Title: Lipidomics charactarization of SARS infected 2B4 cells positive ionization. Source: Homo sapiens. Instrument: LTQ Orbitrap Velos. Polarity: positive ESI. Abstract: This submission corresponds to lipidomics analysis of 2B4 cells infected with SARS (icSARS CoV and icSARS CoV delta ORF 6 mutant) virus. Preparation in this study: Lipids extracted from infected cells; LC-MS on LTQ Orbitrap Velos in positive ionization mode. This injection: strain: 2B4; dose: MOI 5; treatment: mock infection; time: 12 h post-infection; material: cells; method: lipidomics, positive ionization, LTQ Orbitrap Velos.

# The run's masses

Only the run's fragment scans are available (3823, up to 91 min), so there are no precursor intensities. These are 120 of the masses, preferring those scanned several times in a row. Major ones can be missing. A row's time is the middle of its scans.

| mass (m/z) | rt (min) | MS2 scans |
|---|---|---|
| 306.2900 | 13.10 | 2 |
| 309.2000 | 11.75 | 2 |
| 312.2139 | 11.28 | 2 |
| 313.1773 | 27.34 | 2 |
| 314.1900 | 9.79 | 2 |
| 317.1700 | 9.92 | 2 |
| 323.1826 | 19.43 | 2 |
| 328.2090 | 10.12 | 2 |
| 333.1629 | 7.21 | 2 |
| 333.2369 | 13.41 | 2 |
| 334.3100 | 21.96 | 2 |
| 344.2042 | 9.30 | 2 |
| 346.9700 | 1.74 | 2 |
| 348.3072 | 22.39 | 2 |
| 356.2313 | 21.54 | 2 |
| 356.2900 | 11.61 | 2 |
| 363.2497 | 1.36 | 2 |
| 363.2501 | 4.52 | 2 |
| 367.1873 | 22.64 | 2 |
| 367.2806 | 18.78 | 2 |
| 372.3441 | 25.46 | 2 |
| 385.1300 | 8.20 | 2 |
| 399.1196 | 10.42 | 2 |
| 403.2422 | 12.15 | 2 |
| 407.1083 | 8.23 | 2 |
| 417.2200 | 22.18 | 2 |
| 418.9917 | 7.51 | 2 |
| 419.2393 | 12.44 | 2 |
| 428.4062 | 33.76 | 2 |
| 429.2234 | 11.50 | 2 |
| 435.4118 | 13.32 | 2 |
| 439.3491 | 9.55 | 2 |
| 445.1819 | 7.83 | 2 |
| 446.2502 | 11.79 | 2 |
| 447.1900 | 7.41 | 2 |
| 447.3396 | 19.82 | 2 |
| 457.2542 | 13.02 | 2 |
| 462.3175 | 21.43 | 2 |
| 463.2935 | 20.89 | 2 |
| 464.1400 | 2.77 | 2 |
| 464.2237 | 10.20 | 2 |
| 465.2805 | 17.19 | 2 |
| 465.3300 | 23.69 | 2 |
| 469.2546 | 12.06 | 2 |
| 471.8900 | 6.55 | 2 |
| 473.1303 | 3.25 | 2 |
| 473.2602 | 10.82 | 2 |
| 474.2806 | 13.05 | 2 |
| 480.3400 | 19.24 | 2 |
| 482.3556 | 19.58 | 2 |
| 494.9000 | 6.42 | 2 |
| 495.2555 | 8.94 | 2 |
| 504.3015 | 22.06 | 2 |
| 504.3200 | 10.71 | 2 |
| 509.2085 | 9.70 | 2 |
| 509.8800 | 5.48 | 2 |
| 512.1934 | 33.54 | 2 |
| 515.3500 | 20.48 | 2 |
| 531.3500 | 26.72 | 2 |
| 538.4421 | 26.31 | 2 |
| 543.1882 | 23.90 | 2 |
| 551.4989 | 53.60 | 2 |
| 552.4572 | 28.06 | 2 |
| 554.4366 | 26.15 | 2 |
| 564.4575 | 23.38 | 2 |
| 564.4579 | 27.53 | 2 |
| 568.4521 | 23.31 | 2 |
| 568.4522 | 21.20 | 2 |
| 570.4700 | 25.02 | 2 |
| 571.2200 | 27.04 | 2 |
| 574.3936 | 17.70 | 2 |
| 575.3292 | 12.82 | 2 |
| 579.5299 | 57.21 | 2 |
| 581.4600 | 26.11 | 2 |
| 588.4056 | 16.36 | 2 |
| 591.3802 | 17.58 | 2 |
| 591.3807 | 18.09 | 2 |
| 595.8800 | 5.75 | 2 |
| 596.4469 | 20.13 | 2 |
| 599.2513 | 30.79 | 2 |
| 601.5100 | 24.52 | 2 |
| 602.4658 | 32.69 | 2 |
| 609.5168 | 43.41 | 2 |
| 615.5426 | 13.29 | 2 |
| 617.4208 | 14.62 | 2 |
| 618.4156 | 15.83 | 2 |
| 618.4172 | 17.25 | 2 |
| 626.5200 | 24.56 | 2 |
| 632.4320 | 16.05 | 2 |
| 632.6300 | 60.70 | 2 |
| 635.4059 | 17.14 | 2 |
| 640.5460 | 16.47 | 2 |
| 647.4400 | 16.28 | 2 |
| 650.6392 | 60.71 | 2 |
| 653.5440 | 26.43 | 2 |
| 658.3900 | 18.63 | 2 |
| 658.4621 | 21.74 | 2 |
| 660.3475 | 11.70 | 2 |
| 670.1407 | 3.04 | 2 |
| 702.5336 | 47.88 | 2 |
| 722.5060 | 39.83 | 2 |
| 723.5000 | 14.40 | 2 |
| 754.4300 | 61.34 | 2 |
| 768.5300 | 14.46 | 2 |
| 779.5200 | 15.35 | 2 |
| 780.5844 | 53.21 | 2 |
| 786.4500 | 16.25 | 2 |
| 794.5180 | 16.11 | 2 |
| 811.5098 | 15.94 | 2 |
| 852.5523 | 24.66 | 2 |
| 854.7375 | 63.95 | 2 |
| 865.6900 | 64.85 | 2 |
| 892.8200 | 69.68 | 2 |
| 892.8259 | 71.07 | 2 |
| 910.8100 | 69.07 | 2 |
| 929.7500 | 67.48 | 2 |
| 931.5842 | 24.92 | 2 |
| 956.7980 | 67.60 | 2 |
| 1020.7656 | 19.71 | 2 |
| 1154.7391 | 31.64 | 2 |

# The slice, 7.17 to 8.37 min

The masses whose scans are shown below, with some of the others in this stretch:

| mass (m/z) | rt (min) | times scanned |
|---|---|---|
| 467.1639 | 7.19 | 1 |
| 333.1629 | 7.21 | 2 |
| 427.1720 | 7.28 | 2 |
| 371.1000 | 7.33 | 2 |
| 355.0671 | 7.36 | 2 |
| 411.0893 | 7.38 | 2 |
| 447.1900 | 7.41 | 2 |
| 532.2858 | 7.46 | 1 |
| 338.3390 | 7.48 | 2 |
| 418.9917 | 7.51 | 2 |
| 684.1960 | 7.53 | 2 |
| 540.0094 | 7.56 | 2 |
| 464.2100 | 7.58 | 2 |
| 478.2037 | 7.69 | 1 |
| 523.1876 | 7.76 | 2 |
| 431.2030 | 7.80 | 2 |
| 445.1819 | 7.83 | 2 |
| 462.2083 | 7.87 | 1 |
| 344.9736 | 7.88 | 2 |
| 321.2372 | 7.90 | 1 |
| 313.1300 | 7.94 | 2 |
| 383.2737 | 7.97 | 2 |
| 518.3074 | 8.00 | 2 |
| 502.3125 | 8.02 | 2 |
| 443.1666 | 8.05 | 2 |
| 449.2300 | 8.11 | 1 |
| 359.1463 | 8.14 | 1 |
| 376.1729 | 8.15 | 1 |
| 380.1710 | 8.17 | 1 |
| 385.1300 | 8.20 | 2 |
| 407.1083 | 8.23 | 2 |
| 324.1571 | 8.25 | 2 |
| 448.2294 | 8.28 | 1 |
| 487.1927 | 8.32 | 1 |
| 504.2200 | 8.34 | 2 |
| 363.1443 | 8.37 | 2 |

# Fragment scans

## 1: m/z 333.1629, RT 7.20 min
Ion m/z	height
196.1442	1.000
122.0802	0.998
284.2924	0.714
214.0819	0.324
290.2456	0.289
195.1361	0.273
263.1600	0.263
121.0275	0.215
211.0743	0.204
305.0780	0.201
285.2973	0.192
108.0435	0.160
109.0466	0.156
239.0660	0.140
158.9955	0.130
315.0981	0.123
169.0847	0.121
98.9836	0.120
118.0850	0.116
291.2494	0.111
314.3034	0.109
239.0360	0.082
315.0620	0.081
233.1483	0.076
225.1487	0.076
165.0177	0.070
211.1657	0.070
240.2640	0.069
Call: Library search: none. No confident formula. Fragments with one fitting formula: 122.0802 C4H12NO3+, 118.0850 C5H12NO2+, 108.0435 C6H6NO+.

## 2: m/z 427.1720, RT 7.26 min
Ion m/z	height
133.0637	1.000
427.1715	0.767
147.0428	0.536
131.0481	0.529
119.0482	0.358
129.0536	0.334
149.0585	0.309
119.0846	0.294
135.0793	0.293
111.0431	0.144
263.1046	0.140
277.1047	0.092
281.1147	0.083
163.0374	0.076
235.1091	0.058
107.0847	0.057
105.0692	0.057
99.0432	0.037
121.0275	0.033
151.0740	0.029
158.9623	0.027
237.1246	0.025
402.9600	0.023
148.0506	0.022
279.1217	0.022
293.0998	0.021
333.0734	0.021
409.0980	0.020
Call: Tentative composition C24H27O7+. This ion alone may not settle the call. Confidence 0.61.
Assigned peaks: 427.1715 C24H27O7+ precursor | 281.1147 C18H17O3+ | 277.1047 C15H17O5+ | 263.1046 C18H15O2+ | 235.1091 C17H15O+ | 163.0374 C9H7O3+ | 149.0585 C9H9O2+ | 147.0428 C9H7O2+ | 135.0793 C9H11O+ | 133.0637 C9H9O+ | 131.0481 C9H7O+ | 129.0536 C6H9O3+ | 119.0846 C9H11+ | 119.0482 C8H7O+ | 111.0431 C6H7O2+ | 107.0847 C8H11+ | 105.0692 C8H9+

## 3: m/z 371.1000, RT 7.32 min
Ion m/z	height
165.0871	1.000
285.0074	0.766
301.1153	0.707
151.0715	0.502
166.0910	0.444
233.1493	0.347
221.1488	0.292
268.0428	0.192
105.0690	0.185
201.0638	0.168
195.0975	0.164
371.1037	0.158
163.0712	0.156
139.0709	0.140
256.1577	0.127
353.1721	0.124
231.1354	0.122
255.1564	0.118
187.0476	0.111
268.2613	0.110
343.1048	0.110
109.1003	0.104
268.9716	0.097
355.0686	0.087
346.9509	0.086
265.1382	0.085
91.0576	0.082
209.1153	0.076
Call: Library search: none. No confident formula. Precursor loses CO to 343.1048. Fragments with one fitting formula: 109.1003 C8H13+, 105.0690 C8H9+.

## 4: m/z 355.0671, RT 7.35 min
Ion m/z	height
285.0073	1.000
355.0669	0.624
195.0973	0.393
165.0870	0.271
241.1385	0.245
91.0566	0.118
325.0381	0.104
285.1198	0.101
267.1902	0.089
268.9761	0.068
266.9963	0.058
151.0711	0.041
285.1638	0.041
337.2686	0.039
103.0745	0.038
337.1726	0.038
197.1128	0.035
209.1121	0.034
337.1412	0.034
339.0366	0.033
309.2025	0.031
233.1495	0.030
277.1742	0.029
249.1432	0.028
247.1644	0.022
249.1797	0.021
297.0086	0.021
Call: Reads as siloxane background ion. Confidence 0.95.

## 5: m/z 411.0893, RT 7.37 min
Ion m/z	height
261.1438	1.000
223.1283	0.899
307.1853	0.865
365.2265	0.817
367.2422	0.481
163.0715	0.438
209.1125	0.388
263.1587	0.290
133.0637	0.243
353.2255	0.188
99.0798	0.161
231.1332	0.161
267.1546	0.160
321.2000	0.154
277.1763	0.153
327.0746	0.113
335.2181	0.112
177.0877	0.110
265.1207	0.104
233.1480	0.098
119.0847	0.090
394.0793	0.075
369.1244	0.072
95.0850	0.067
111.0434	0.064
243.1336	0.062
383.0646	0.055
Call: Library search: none. No confident formula. Fragments with one fitting formula: 119.0847 C9H11+, 111.0434 C6H7O2+, 99.0798 C6H11O+, 95.0850 C7H11+.

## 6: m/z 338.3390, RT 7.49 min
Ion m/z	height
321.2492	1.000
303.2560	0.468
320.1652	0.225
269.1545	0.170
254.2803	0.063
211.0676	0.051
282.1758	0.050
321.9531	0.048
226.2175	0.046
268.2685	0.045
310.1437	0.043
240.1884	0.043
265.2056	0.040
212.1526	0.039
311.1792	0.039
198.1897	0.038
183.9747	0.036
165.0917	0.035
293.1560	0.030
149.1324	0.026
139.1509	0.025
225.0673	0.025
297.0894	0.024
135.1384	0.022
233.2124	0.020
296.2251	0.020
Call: The ion is C22H44NO+. A better scan would help confirm this. Much of the strong signal is not assigned to this ion.

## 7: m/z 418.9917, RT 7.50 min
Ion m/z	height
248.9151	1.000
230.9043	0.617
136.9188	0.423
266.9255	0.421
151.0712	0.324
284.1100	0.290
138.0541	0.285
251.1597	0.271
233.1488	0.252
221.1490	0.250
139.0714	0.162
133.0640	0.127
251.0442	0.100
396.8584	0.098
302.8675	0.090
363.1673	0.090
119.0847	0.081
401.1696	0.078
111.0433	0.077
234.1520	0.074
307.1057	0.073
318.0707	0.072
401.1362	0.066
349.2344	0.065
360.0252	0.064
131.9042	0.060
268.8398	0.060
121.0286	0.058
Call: Reads as inorganic or metal-containing ion. Confidence 0.80.

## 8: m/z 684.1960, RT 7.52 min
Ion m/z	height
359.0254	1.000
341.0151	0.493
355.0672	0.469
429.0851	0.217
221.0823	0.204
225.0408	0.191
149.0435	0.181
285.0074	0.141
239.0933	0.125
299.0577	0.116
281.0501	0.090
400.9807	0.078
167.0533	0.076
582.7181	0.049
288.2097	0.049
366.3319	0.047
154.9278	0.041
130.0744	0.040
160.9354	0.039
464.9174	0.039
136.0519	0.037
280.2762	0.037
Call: Reads as siloxane background ion. Confidence 0.95.

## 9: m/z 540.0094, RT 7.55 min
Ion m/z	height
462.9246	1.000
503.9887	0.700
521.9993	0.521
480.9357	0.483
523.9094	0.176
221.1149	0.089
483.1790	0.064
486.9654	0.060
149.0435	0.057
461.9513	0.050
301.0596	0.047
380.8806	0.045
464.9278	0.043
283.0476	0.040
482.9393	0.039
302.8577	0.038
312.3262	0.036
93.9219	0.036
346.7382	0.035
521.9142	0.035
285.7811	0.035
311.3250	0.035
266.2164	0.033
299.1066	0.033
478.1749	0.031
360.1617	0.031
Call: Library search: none. No confident formula. Precursor loses H2O to 521.9993, 2 H2O to 503.9887, C3H9N to 480.9357. Fragments with one fitting formula: 149.0435 C5H9O5+.

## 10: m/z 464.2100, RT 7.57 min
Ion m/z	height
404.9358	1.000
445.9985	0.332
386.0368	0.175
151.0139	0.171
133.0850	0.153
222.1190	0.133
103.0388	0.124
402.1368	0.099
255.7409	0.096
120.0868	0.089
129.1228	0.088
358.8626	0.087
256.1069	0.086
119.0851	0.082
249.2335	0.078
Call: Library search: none. No confident formula. Fragments with one fitting formula: 133.0850 C6H13O3+, 119.0851 C9H11+, 103.0388 C4H7O3+.

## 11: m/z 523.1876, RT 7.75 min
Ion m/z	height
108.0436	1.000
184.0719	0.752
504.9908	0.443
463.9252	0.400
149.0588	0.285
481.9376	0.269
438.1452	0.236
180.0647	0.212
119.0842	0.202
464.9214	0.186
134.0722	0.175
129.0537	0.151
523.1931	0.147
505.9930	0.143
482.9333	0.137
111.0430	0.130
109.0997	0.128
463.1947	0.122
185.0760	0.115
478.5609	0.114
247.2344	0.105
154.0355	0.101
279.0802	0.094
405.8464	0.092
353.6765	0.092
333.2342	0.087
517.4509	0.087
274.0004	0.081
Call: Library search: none. No confident formula. Fragments with one fitting formula: 129.0537 C6H9O3+, 119.0842 C9H11+, 111.0430 C6H7O2+, 109.0997 C8H13+, 108.0436 C6H6NO+.

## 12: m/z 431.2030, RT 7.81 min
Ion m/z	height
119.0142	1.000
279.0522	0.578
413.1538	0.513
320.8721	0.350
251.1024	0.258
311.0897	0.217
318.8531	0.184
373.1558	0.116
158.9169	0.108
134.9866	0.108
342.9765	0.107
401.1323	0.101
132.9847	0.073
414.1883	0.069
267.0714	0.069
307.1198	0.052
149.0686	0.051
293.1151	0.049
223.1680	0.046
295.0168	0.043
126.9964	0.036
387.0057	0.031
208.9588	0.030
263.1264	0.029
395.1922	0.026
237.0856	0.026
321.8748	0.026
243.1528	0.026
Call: The ion is C24H31O7+. A better scan would help confirm this. Much of the strong signal is not assigned to this ion.

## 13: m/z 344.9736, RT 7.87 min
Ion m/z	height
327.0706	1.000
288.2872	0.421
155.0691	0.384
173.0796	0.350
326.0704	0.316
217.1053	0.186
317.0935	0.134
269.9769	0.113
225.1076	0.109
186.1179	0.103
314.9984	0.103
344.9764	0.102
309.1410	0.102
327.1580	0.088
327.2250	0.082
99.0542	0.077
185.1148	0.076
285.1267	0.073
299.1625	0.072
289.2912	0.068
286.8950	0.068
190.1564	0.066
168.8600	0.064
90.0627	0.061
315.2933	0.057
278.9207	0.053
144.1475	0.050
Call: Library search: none. No confident formula. Fragments with one fitting formula: 99.0542 C4H7N2O+.

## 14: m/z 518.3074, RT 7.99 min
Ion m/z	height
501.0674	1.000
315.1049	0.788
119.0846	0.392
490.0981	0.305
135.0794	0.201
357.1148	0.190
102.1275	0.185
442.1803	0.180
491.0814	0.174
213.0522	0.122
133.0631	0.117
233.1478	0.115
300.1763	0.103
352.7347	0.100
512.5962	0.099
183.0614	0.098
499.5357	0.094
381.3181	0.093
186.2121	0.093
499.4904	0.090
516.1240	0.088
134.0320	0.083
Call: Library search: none. No confident formula. Fragments with one fitting formula: 135.0794 C9H11O+, 119.0846 C9H11+, 102.1275 C6H16N+.

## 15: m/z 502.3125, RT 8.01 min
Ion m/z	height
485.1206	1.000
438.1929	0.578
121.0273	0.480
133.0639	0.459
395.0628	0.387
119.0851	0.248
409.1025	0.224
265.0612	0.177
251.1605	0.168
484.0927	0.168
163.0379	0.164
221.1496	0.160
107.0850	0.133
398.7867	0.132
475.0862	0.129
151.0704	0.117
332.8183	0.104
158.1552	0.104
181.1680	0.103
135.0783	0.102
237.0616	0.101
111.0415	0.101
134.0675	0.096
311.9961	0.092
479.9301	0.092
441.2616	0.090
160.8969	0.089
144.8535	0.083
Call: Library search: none. No confident formula. Fragments with one fitting formula: 119.0851 C9H11+, 107.0850 C8H11+.

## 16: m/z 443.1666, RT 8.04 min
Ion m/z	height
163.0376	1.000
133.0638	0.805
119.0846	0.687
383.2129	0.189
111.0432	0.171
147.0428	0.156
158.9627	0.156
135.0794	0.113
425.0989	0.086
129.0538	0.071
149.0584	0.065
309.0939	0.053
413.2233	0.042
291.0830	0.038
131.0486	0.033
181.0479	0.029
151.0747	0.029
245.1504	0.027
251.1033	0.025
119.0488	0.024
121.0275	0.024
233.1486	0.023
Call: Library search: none. Ranked ion formulas (unconfirmed): C24H27O8+, score 0.82. If right, neutral C24H26O8, [M+H]+. If C24H27O8+: assigned product ions: 309.0939 C15H17O7+, 163.0376 C9H7O3+, 149.0584 C9H9O2+, 147.0428 C9H7O2+, 135.0794 C9H11O+, 133.0638 C9H9O+, 129.0538 C6H9O3+, 119.0846 C9H11+, 111.0432 C6H7O2+.

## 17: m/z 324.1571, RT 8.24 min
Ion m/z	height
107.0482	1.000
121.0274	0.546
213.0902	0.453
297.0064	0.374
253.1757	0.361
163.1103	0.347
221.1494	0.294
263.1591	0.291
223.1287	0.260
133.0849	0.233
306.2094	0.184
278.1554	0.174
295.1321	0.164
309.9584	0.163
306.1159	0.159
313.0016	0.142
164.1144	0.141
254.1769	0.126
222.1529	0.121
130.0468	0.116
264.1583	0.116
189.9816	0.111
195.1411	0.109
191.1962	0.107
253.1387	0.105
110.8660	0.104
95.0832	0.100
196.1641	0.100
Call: Tentative composition C20H22NO3+.

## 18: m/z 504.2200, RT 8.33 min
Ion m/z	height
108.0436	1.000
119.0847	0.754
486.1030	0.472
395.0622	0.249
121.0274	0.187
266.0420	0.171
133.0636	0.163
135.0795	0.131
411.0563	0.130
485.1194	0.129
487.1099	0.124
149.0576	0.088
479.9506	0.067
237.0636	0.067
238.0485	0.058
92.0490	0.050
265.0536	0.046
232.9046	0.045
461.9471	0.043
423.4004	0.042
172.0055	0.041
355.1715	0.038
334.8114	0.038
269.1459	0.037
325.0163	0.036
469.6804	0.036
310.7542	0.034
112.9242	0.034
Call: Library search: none. No confident formula. Fragments with one fitting formula: 135.0795 C9H11O+, 119.0847 C9H11+, 108.0436 C6H6NO+, 92.0490 C6H6N+.

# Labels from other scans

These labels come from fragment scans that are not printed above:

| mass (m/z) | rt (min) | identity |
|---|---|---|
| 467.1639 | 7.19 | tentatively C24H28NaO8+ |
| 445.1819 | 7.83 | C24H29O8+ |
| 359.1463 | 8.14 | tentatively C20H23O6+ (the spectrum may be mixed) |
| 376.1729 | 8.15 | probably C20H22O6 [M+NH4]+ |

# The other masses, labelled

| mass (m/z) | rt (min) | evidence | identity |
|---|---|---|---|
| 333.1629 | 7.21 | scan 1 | unlabelled |
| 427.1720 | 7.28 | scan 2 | tentatively C24H27O7+ |
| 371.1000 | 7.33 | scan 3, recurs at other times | unlabelled (perhaps background, or a peak's tail) |
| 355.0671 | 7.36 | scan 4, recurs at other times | probably a siloxane background ion (perhaps background, or a peak's tail) |
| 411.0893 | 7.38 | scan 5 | unlabelled |
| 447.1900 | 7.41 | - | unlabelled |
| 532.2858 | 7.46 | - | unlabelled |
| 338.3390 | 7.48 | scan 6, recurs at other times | probably C22H44NO+ (the spectrum may be mixed) (perhaps background, or a peak's tail) |
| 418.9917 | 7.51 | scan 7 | probably an inorganic or metal-containing ion |
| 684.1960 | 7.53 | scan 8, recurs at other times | probably a siloxane background ion (perhaps background, or a peak's tail) |
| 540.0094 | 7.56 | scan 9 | unlabelled |
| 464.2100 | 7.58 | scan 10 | unlabelled |
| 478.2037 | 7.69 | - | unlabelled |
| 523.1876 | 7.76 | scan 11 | unlabelled |
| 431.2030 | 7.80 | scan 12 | probably C24H31O7+ (the spectrum may be mixed) |
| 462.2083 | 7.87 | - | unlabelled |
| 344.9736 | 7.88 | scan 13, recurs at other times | unlabelled (perhaps background, or a peak's tail) |
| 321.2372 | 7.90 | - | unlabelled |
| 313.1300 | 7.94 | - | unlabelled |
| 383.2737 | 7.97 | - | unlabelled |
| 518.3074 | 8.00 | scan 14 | unlabelled |
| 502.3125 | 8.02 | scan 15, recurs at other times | unlabelled (perhaps background, or a peak's tail) |
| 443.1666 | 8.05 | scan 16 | unlabelled |
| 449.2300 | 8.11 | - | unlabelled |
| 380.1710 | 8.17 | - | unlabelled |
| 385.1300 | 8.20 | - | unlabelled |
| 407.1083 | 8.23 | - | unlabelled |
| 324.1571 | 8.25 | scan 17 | tentatively C20H22NO3+ |
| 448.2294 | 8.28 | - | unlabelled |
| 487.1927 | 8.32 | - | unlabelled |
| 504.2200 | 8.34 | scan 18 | unlabelled |
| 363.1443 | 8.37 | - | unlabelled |